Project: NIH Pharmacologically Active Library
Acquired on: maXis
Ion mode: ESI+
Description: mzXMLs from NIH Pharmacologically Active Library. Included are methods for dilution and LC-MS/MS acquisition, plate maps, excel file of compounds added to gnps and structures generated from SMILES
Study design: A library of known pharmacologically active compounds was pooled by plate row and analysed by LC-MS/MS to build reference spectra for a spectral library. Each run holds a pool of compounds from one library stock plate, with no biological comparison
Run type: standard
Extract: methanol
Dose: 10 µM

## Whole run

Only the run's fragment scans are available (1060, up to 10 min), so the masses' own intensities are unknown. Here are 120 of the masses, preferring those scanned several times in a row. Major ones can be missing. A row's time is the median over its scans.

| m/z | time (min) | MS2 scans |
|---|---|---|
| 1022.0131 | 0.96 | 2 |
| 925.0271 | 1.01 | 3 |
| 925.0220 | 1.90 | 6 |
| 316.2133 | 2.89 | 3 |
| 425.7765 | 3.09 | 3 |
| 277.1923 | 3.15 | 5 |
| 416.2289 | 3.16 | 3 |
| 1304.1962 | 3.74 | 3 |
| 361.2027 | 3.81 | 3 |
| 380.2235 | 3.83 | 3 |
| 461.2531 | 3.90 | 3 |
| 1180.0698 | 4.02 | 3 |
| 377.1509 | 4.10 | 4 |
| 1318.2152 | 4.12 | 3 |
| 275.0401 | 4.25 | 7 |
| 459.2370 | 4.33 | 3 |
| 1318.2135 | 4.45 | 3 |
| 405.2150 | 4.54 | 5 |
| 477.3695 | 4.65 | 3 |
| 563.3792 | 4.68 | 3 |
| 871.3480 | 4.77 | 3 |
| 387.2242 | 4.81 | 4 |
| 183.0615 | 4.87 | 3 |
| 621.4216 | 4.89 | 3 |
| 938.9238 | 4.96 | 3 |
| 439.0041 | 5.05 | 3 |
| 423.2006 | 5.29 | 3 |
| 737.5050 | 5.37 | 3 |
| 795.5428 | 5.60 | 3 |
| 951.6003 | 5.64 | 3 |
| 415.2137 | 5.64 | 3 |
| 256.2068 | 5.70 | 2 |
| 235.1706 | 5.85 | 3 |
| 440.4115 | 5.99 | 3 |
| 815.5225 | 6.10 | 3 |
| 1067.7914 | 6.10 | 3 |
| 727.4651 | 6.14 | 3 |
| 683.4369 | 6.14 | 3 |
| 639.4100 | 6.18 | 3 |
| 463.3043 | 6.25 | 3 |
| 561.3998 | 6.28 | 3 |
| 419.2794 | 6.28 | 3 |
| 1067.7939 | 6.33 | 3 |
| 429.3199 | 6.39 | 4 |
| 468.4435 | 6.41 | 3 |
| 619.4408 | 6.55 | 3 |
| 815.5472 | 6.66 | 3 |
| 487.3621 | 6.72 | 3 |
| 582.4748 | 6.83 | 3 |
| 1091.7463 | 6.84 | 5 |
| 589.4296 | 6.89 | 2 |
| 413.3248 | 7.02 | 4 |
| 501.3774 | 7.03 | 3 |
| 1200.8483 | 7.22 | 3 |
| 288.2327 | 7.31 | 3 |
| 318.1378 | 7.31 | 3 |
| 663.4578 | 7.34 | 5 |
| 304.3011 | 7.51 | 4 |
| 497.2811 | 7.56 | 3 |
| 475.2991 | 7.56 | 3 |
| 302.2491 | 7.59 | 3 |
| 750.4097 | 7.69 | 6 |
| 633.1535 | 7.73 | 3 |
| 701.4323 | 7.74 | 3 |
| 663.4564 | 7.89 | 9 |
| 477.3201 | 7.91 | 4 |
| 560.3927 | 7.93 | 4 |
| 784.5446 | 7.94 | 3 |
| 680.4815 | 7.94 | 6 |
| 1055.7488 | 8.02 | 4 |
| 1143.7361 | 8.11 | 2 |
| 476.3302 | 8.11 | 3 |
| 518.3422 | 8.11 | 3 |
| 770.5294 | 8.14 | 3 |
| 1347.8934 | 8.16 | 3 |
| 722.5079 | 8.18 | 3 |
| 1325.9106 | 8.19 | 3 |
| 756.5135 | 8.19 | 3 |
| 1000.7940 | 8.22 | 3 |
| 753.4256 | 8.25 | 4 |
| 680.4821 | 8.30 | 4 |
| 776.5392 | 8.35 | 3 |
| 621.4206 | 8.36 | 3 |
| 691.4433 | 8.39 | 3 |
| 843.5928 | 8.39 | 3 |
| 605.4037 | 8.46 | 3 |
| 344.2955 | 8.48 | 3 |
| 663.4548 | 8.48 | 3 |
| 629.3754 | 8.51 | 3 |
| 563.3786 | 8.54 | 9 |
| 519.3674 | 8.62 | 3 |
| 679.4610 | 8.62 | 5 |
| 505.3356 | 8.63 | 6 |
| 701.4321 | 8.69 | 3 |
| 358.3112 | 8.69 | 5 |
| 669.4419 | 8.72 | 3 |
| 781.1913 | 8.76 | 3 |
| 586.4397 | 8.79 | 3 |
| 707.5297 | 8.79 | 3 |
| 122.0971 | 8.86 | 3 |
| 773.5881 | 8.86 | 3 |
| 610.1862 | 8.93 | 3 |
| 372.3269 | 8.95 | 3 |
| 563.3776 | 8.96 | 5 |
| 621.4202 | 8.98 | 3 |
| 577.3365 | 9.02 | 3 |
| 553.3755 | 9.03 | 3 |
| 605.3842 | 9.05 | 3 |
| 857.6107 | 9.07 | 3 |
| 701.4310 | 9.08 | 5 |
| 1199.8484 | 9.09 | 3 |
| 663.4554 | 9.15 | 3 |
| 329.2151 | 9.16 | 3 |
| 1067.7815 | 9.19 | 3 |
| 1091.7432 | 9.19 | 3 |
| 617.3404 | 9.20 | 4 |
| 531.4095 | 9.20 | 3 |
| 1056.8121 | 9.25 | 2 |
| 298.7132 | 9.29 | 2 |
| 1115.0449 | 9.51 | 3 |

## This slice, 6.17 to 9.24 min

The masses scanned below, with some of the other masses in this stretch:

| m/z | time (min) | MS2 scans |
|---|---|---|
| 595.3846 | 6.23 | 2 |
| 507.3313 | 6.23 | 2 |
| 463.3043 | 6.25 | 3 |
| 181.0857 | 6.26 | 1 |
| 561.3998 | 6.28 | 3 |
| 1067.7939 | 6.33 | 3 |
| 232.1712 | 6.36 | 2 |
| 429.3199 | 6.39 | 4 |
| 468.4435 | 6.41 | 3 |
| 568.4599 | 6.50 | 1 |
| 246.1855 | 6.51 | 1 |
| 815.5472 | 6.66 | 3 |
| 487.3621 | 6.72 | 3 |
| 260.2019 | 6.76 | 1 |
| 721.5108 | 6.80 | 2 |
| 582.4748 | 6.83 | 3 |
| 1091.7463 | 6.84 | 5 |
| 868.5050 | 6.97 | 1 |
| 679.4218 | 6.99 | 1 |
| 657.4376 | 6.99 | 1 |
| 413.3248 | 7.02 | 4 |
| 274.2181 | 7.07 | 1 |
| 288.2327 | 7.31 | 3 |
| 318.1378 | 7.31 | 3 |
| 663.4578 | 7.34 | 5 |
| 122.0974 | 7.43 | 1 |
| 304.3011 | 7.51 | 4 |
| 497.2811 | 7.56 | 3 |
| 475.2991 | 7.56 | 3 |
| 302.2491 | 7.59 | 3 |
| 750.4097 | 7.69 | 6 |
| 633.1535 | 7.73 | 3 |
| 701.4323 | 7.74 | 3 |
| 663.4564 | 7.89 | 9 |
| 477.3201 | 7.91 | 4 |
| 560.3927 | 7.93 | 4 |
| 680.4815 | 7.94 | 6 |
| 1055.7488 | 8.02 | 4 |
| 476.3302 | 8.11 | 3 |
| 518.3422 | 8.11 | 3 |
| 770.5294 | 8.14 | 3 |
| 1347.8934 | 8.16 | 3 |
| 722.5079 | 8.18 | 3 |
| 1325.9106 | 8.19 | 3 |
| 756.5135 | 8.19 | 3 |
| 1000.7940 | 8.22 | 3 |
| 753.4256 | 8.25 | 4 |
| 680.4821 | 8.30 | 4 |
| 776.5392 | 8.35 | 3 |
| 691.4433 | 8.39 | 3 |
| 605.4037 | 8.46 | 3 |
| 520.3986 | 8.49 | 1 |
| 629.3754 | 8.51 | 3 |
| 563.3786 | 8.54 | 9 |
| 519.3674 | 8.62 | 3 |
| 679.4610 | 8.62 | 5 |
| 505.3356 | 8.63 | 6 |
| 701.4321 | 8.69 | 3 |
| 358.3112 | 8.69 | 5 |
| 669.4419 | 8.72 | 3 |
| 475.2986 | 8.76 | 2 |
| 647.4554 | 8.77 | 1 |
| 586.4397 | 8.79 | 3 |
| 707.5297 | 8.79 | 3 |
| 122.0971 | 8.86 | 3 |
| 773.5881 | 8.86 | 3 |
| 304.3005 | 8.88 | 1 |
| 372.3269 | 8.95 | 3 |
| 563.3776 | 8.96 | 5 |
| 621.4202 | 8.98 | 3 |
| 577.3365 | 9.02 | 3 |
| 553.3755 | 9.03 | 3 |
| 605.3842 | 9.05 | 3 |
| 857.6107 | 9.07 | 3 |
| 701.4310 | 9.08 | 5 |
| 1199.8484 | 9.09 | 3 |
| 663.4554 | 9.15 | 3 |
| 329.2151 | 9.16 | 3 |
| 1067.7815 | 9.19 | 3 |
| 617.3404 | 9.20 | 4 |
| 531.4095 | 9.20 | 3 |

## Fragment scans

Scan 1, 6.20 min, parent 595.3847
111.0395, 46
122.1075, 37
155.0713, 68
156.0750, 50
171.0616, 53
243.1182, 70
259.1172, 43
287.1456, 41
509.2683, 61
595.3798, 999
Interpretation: Best ion formula, uncertain: C33H55O9+. This scan alone may not settle the call.

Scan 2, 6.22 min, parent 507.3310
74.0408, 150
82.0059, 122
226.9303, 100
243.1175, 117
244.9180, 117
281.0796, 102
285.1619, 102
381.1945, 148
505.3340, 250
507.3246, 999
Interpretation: Best ion formula, uncertain: C29H47O7+. This scan alone may not settle the call.

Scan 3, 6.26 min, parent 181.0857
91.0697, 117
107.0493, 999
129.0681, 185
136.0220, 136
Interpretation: C10H13O3+; most likely C10H12O3 as [M+H]+. No structure assigned. Confidence 0.77.
Peak formulas, by exact mass: 107.0493 C7H7O+ loss of C3H6O2
Ranked candidates for C10H12O3 [M+H]+: 0.07 Ethyl 2-(2-hydroxyphenyl)acetate, CCOC(=O)Cc1ccccc1O; 0.04 Ethyl 4-hydroxyphenylacetate, CCOC(=O)Cc1ccc(O)cc1; 0.89 none of these

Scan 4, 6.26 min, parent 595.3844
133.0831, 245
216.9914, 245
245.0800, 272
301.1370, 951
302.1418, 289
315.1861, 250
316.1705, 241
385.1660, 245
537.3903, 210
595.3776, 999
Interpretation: Best ion formula, uncertain: C33H55O9+. This scan alone may not settle the call. Much of the strong signal is not assigned to this ion.

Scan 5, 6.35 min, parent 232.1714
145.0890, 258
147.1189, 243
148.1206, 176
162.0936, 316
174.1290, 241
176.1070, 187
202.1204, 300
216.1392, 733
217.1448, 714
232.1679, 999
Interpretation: Best ion formula, uncertain: C15H22NO+.

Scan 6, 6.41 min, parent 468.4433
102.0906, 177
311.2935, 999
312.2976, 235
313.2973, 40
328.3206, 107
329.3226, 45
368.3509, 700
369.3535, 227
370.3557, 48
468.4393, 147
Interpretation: [M+H]+ of C29H57NO3; a weak lead is CCCCCCCCCCCCCCCCCC(=O)OCCN1C(C)(C)CC(O)CC1(C)C or something close to it. Confidence 0.61.
Peak formulas, by exact mass: 102.0906 C5H12NO+; 311.2935 C20H39O2+ loss of C9H19NO; 328.3206 C20H42NO2+ loss of C9H16O; 368.3509 C23H46NO2+ loss of C6H12O; 468.4393 C29H58NO3+ precursor

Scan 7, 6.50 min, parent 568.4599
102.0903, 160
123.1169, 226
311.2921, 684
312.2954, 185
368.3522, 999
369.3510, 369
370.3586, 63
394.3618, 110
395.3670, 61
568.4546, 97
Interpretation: C33H62NO6+; most likely C33H61NO6 as [M+H]+. No structure assigned. Confidence 0.83.
Peak formulas, by exact mass: 102.0903 C5H12NO+; 123.1169 C9H15+; 311.2921 C20H39O2+; 368.3522 C23H46NO2+; 568.4546 C33H62NO6+ precursor
Ranked candidates for C33H61NO6 [M+H]+: 0.21 CCCCCCCCCCCCCCCCCC(=O)OCCN1C(C)(C)CC(OC(=O)CCC(=O)O)CC1(C)C (in silico); 0.79 none of these

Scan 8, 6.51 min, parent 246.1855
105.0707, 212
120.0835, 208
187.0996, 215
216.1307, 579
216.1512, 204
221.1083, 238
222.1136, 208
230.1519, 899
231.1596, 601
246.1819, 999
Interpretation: Best ion formula, uncertain: C16H24NO+. Much of the strong signal is not assigned to this ion.

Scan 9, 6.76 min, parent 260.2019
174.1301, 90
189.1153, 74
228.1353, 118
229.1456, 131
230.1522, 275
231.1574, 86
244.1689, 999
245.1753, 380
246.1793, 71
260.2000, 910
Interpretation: C17H26NO+; most likely C17H25NO as [M+H]+. No structure assigned. Confidence 0.81.
Peak formulas, by exact mass: 230.1522 C15H20NO+ loss of C2H6; 244.1689 C16H22NO+ loss of CH4; 260.2000 C17H26NO+ precursor

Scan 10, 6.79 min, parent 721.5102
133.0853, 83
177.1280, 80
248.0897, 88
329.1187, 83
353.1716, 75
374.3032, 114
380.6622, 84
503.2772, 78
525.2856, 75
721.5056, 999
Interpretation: Best ion formula, uncertain: C44H70N2O4P+. This ion alone may not settle the call.

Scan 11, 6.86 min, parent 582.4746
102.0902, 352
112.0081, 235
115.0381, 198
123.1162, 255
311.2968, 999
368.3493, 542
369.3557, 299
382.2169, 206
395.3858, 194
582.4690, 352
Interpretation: Best ion formula, uncertain: C34H64NO6+. This scan alone may not settle the call.

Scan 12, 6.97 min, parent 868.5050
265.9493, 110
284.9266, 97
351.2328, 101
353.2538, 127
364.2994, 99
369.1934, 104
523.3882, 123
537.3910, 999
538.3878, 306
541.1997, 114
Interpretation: Best ion formula, uncertain: C45H74NO15+. Confidence 0.87.
Peak formulas, by exact mass: 353.2538 C17H37O7+; 364.2994 C26H38N+; 523.3882 C27H55O9+; 537.3910 C35H53O4+

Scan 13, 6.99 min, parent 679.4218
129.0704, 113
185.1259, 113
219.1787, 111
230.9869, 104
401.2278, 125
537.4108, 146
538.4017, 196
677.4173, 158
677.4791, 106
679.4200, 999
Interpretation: Best ion formula, uncertain: C39H60NaO8+. This ion alone may not settle the call.

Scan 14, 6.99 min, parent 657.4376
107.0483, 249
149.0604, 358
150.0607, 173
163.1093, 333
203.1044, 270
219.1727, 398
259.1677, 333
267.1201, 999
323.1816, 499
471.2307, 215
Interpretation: C39H61O8+; most likely C39H60O8 as [M+H]+. No structure assigned. This scan alone may not settle the call. Confidence 0.70.
Peak formulas, by exact mass: 107.0483 C7H7O+; 149.0604 C9H9O2+; 203.1044 C13H15O2+; 219.1727 C15H23O+; 259.1677 C17H23O2+; 267.1201 C14H19O5+
Ranked candidates for C39H60O8 [M+H]+: 0.24 CC(C)(C)c1cc(CCC(=O)OCC(CO)(CO)COC(=O)CCc2cc(C(C)(C)C)c(O)c(C(C)(C)C)c2)cc(C(C)(C)C)c1O; 0.11 CC(C)(C)c1cc(CCC(=O)OCC(C)(COC(=O)CCc2cc(C(C)(C)C)c(O)c(C(C)(C)C)c2)C(O)O)cc(C(C)(C)C)c1O; 0.03 CC(C)(C)c1cc(CCC(=O)OCOCCCOCOC(=O)CCc2cc(C(C)(C)C)c(O)c(C(C)(C)C)c2)cc(C(C)(C)C)c1O; 0.62 none of these

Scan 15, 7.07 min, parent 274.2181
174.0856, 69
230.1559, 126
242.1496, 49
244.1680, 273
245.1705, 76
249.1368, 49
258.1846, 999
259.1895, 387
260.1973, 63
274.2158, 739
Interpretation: C18H28NO+; most likely C18H27NO as [M+H]+. No structure assigned. Confidence 0.86.
Peak formulas, by exact mass: 230.1559 C15H20NO+ loss of C3H8; 244.1680 C16H22NO+ loss of C2H6; 258.1846 C17H24NO+ loss of CH4; 260.1973 C17H26NO+ loss of CH2; 274.2158 C18H28NO+ precursor
Ranked candidates for C18H27NO [M+H]+: 0.28 5,7-ditert-butyl-2-propan-2-yl-1,3-benzoxazole, CC(C)c1nc2cc(C(C)(C)C)cc(C(C)(C)C)c2o1; 0.13 CC(C)(C)c1cc(C2=NCCC2)cc(C(C)(C)C)c1O (in silico); 0.03 4,7-ditert-butyl-5-propan-2-ylfuro[2,3-c]pyridine, CC(C)c1nc(C(C)(C)C)c2occc2c1C(C)(C)C; 0.56 none of these

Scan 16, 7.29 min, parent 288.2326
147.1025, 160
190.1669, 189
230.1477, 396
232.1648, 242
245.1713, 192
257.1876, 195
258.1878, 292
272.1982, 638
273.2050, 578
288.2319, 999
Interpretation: Best ion formula, uncertain: C19H30NO+. Much of the strong signal is not assigned to this ion.

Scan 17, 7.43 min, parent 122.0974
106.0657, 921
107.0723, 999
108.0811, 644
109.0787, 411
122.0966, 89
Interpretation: C8H12N+; most likely C8H11N as [M+H]+. No structure assigned. Confidence 0.96.
Peak formulas, by exact mass: 106.0657 C7H8N+ loss of CH4; 108.0811 C7H10N+ loss of CH2; 122.0966 C8H12N+ precursor
Ranked candidates for C8H11N [M+H]+: 0.48 N,N-Dimethylaniline, CN(C)c1ccccc1; 0.52 none of these

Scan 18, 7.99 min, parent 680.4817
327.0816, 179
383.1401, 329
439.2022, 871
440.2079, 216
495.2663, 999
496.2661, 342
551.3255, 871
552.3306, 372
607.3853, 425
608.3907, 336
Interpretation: Ion formula C42H67NO4P+; adduct and structure open. Confidence 0.94. Likely class: Organic phosphoric acids and derivatives.
Peak formulas, by exact mass: 383.1401 C22H24O4P+; 439.2022 C26H32O4P+; 495.2663 C30H40O4P+ loss of C12H27N; 551.3255 C34H48O4P+ loss of C8H19N; 607.3853 C38H56O4P+ loss of C4H11N; 608.3907 C37H55NO4P+ loss of C5H12

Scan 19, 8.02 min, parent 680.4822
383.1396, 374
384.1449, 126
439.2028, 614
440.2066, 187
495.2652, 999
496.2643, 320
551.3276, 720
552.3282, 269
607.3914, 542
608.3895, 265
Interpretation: Ion formula C42H67NO4P+; adduct and structure open. Confidence 0.94. Likely class: Organic phosphoric acids and derivatives.
Peak formulas, by exact mass: 383.1396 C22H24O4P+; 439.2028 C26H32O4P+; 495.2652 C30H40O4P+ loss of C12H27N; 496.2643 C29H39NO4P+ loss of C13H28; 551.3276 C34H48O4P+ loss of C8H19N; 607.3914 C38H56O4P+ loss of C4H11N; 608.3895 C37H55NO4P+ loss of C5H12

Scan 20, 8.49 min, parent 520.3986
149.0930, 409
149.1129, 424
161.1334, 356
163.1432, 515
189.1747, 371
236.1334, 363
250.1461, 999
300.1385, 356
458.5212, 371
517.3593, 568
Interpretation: Best ion formula, uncertain: C31H54NO5+. Much of the strong signal is not assigned to this ion.

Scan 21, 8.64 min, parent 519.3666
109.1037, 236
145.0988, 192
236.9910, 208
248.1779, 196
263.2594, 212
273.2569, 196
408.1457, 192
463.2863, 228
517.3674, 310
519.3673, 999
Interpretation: Best ion formula, uncertain: C29H52NaO6+. This scan alone may not settle the call. Much of the strong signal is not assigned to this ion.

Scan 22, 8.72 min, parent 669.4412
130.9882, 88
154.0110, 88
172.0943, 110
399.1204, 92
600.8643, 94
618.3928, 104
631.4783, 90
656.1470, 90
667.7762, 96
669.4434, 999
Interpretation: Best ion formula, uncertain: C42H63NaO3P+. This ion alone may not settle the call.

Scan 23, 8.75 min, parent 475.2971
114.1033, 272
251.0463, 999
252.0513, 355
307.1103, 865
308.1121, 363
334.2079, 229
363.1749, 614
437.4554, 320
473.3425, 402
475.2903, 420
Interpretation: Best ion formula, uncertain: C28H44O4P+.

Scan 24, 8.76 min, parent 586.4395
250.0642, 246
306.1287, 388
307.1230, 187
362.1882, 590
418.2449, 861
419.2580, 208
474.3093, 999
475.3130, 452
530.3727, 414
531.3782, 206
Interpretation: C36H61NO3P+; most likely C36H60NO3P as [M+H]+. No structure assigned. Confidence 0.76. Likely class: Benzene and substituted derivatives.
Peak formulas, by exact mass: 362.1882 C20H29NO3P+; 418.2449 C24H37NO3P+ loss of C12H24; 474.3093 C28H45NO3P+ loss of C8H16; 530.3727 C32H53NO3P+ loss of C4H8
Ranked candidates for C36H60NO3P [M+H]+: 0.11 CCCCN(CCCC)P(=O)(Oc1ccc(C(C)(C)C)cc1C(C)(C)C)Oc1ccc(C(C)(C)C)cc1C(C)(C)C (in silico); 0.03 CC(C)(C)c1cc(C(C)(C)C)c(OP(N)(=O)Oc2c(C(C)(C)C)cc(C(C)(C)C)cc2C(C)(C)C)c(C(C)(C)C)c1 (in silico); 0.86 none of these

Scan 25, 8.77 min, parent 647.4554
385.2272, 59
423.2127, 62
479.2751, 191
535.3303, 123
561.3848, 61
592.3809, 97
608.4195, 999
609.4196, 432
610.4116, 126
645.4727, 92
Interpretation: Best ion formula, uncertain: C42H64O3P+. This scan alone may not settle the call.

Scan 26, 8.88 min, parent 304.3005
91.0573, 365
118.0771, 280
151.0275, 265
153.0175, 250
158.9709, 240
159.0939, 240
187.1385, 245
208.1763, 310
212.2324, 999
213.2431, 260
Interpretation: Best ion formula, uncertain: C21H38N+. Much of the strong signal is not assigned to this ion.

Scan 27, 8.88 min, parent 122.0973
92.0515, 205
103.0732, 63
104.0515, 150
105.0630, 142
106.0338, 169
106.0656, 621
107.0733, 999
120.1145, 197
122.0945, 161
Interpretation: C8H12N+; most likely C8H11N as [M+H]+. No structure assigned. Confidence 0.91.
Peak formulas, by exact mass: 106.0656 C7H8N+ loss of CH4; 122.0945 C8H12N+ precursor

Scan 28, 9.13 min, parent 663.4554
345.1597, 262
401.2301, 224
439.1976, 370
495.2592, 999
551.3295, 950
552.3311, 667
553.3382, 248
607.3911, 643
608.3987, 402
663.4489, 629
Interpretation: Ion formula C42H64O4P+; adduct and structure open. Confidence 0.94.
Peak formulas, by exact mass: 439.1976 C26H32O4P+; 495.2592 C30H40O4P+ loss of C12H24; 551.3295 C34H48O4P+ loss of C8H16; 553.3382 C34H50O4P+ loss of C8H14; 607.3911 C38H56O4P+ loss of C4H8; 663.4489 C42H64O4P+ precursor
Ranked candidates for C42H63O4P [M+H]+: 0.43 Tris(2,4-di-tert-butylphenyl)phosphate, CC(C)(C)c1ccc(OP(=O)(Oc2ccc(C(C)(C)C)cc2C(C)(C)C)Oc2ccc(C(C)(C)C)cc2C(C)(C)C)c(C(C)(C)C)c1; 0.09 tris(2,6-ditert-butylphenyl) phosphate, CC(C)(C)c1cccc(C(C)(C)C)c1OP(=O)(Oc1c(C(C)(C)C)cccc1C(C)(C)C)Oc1c(C(C)(C)C)cccc1C(C)(C)C; 0.03 tris(2,5-ditert-butylphenyl) phosphate, CC(C)(C)c1ccc(C(C)(C)C)c(OP(=O)(Oc2cc(C(C)(C)C)ccc2C(C)(C)C)Oc2cc(C(C)(C)C)ccc2C(C)(C)C)c1; 0.45 none of these

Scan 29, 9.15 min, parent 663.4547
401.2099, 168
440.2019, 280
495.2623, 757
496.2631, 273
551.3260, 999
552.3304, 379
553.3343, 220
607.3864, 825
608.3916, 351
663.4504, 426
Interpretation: [M+H]+ of C42H63O4P; a weak lead is Tris(2,4-di-tert-butylphenyl)phosphate, CC(C)(C)c1ccc(OP(=O)(Oc2ccc(C(C)(C)C)cc2C(C)(C)C)Oc2ccc(C(C)(C)C)cc2C(C)(C)C)c(C(C)(C)C)c1 or something close to it. Confidence 0.60.
Peak formulas, by exact mass: 495.2623 C30H40O4P+ loss of C12H24; 551.3260 C34H48O4P+ loss of C8H16; 607.3864 C38H56O4P+ loss of C4H8; 663.4504 C42H64O4P+ precursor
Ranked candidates for C42H63O4P [M+H]+: 0.43 Tris(2,4-di-tert-butylphenyl)phosphate, CC(C)(C)c1ccc(OP(=O)(Oc2ccc(C(C)(C)C)cc2C(C)(C)C)Oc2ccc(C(C)(C)C)cc2C(C)(C)C)c(C(C)(C)C)c1; 0.06 tris(2,6-ditert-butylphenyl) phosphate, CC(C)(C)c1cccc(C(C)(C)C)c1OP(=O)(Oc1c(C(C)(C)C)cccc1C(C)(C)C)Oc1c(C(C)(C)C)cccc1C(C)(C)C; 0.03 tris(2,5-ditert-butylphenyl) phosphate, CC(C)(C)c1ccc(C(C)(C)C)c(OP(=O)(Oc2cc(C(C)(C)C)ccc2C(C)(C)C)Oc2cc(C(C)(C)C)ccc2C(C)(C)C)c1; 0.03 CC(C)(C)c1cc(OP(=O)(Oc2ccc(C(C)(C)C)cc2C(C)(C)C)Oc2ccc(C(C)(C)C)cc2C(C)(C)C)cc(C(C)(C)C)c1; 0.45 none of these

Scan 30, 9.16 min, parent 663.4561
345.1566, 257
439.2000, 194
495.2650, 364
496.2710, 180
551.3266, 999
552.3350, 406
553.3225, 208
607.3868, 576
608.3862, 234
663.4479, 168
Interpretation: Ion formula C42H64O4P+; adduct and structure open. Confidence 0.97.
Peak formulas, by exact mass: 345.1566 C20H26O3P+; 439.2000 C26H32O4P+; 495.2650 C30H40O4P+ loss of C12H24; 551.3266 C34H48O4P+ loss of C8H16; 607.3868 C38H56O4P+ loss of C4H8; 663.4479 C42H64O4P+ precursor
Ranked candidates for C42H63O4P [M+H]+: 0.18 Tris(2,4-di-tert-butylphenyl)phosphate, CC(C)(C)c1ccc(OP(=O)(Oc2ccc(C(C)(C)C)cc2C(C)(C)C)Oc2ccc(C(C)(C)C)cc2C(C)(C)C)c(C(C)(C)C)c1; 0.03 tris(2,5-ditert-butylphenyl) phosphate, CC(C)(C)c1ccc(C(C)(C)C)c(OP(=O)(Oc2cc(C(C)(C)C)ccc2C(C)(C)C)Oc2cc(C(C)(C)C)ccc2C(C)(C)C)c1; 0.79 none of these

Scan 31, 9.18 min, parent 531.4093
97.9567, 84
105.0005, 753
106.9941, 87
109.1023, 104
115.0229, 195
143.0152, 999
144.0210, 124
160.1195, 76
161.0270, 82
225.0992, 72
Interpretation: Best ion formula, uncertain: C30H59O5S+. Confidence 0.58.
Peak formulas, by exact mass: 105.0005 C3H5O2S+; 109.1023 C8H13+; 143.0152 C6H7O2S+; 161.0270 C6H9O3S+
Ranked candidates for C30H58O5S [M+H]+: 0.44 Didodecyl 3,3'-sulphinylbispropionate, CCCCCCCCCCCCOC(=O)CC[S+]([O-])CCC(=O)OCCCCCCCCCCCC; 0.56 none of these

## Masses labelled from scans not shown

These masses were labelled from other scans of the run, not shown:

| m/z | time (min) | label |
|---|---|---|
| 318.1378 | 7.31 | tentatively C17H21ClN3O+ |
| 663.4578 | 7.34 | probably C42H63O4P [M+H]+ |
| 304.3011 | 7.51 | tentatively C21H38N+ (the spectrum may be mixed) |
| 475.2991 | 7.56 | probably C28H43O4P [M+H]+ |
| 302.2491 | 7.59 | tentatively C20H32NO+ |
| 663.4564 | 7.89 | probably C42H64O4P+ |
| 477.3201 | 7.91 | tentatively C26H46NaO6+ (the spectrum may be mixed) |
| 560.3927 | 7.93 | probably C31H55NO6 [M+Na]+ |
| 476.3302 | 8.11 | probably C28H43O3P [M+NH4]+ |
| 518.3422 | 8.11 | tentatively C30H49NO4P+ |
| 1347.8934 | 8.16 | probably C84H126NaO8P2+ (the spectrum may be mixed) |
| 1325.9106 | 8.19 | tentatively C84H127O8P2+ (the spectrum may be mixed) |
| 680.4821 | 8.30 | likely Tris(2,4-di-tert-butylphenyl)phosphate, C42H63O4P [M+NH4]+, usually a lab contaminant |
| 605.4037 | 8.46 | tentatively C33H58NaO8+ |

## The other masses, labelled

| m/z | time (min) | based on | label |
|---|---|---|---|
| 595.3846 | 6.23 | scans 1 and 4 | tentatively C33H55O9+, in a PEG-type series, so probably a contaminant |
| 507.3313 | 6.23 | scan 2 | tentatively C29H47O7+, in a PEG-type series, so probably a contaminant |
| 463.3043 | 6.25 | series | likely a PEG-type polymer or detergent, in a series 44.026 Da apart in neutral mass |
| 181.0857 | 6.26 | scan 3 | probably C10H12O3 [M+H]+ |
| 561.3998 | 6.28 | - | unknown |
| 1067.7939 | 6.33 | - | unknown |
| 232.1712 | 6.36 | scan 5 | tentatively C15H22NO+ |
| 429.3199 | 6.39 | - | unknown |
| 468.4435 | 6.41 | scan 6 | tentatively CCCCCCCCCCCCCCCCCC(=O)OCCN1C(C)(C)CC(O)CC1(C)C or an isomer, C29H57NO3 [M+H]+, usually a lab contaminant |
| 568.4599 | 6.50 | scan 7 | probably C33H61NO6 [M+H]+ |
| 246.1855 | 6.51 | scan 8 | tentatively C16H24NO+ (the spectrum may be mixed) |
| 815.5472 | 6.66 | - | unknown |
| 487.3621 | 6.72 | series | likely a PEG-type polymer or detergent, in a series 44.026 Da apart in neutral mass |
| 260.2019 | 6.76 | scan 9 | probably C17H25NO [M+H]+ |
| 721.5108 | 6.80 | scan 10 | tentatively C44H70N2O4P+ |
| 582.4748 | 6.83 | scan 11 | tentatively C34H64NO6+ |
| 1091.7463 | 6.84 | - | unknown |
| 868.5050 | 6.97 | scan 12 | tentatively C45H74NO15+ |
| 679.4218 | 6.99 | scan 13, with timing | probably [M+Na]+ of the molecule that gives 657.4376 (C39H60O8) |
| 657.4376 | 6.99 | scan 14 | probably C39H60O8 [M+H]+ |
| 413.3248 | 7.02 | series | likely a PEG-type polymer or detergent, in a series 44.026 Da apart in neutral mass |
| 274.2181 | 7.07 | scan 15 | probably C18H27NO [M+H]+ |
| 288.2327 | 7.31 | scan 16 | tentatively C19H30NO+ (the spectrum may be mixed) |
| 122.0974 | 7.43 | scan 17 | probably C8H11N [M+H]+ |
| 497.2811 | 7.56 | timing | probably [M+Na]+ of the molecule that gives 475.2991 (C28H43O4P) |
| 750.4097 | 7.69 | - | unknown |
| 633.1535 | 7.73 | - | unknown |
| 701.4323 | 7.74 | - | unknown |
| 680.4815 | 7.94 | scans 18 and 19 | C42H67NO4P+ |
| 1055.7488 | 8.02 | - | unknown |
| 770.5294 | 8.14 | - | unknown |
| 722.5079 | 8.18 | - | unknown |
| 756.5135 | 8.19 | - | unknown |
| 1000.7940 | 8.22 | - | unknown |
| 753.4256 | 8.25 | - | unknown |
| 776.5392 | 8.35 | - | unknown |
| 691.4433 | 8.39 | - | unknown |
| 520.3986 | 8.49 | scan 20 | tentatively C31H54NO5+ (the spectrum may be mixed) |
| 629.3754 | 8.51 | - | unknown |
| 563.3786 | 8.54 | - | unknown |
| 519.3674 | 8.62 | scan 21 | tentatively C29H52NaO6+ (the spectrum may be mixed) |
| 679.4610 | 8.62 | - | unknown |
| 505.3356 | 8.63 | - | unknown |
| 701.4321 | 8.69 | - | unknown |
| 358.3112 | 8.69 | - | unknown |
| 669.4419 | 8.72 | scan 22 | tentatively C42H63NaO3P+ |
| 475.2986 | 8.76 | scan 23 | tentatively C28H44O4P+ |
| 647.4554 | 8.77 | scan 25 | tentatively C42H64O3P+ |
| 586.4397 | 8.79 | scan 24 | probably C36H60NO3P [M+H]+ |
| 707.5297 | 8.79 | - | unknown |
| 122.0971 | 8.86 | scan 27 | probably C8H11N [M+H]+ |
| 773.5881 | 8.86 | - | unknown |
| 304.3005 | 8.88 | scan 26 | tentatively C21H38N+ (the spectrum may be mixed) |
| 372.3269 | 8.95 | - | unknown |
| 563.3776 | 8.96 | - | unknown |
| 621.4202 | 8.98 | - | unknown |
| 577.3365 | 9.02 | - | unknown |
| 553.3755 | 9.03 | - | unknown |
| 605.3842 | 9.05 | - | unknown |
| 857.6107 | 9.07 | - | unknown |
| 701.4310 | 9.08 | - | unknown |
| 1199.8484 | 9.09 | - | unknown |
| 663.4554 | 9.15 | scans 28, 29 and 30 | tentatively Tris(2,4-di-tert-butylphenyl)phosphate or an isomer, C42H63O4P [M+H]+, usually a lab contaminant |
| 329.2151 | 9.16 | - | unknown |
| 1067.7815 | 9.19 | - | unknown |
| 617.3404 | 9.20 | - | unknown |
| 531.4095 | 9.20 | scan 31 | tentatively C30H59O5S+ |

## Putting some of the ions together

- At 6.99 min, 2 masses probably come from one molecule, C39H60O8: 657.4376 [M+H]+ and 679.4218 [M+Na]+.
- At 7.56 min, 2 masses probably come from one molecule, C28H43O4P: 475.2991 [M+H]+ and 497.2811 [M+Na]+.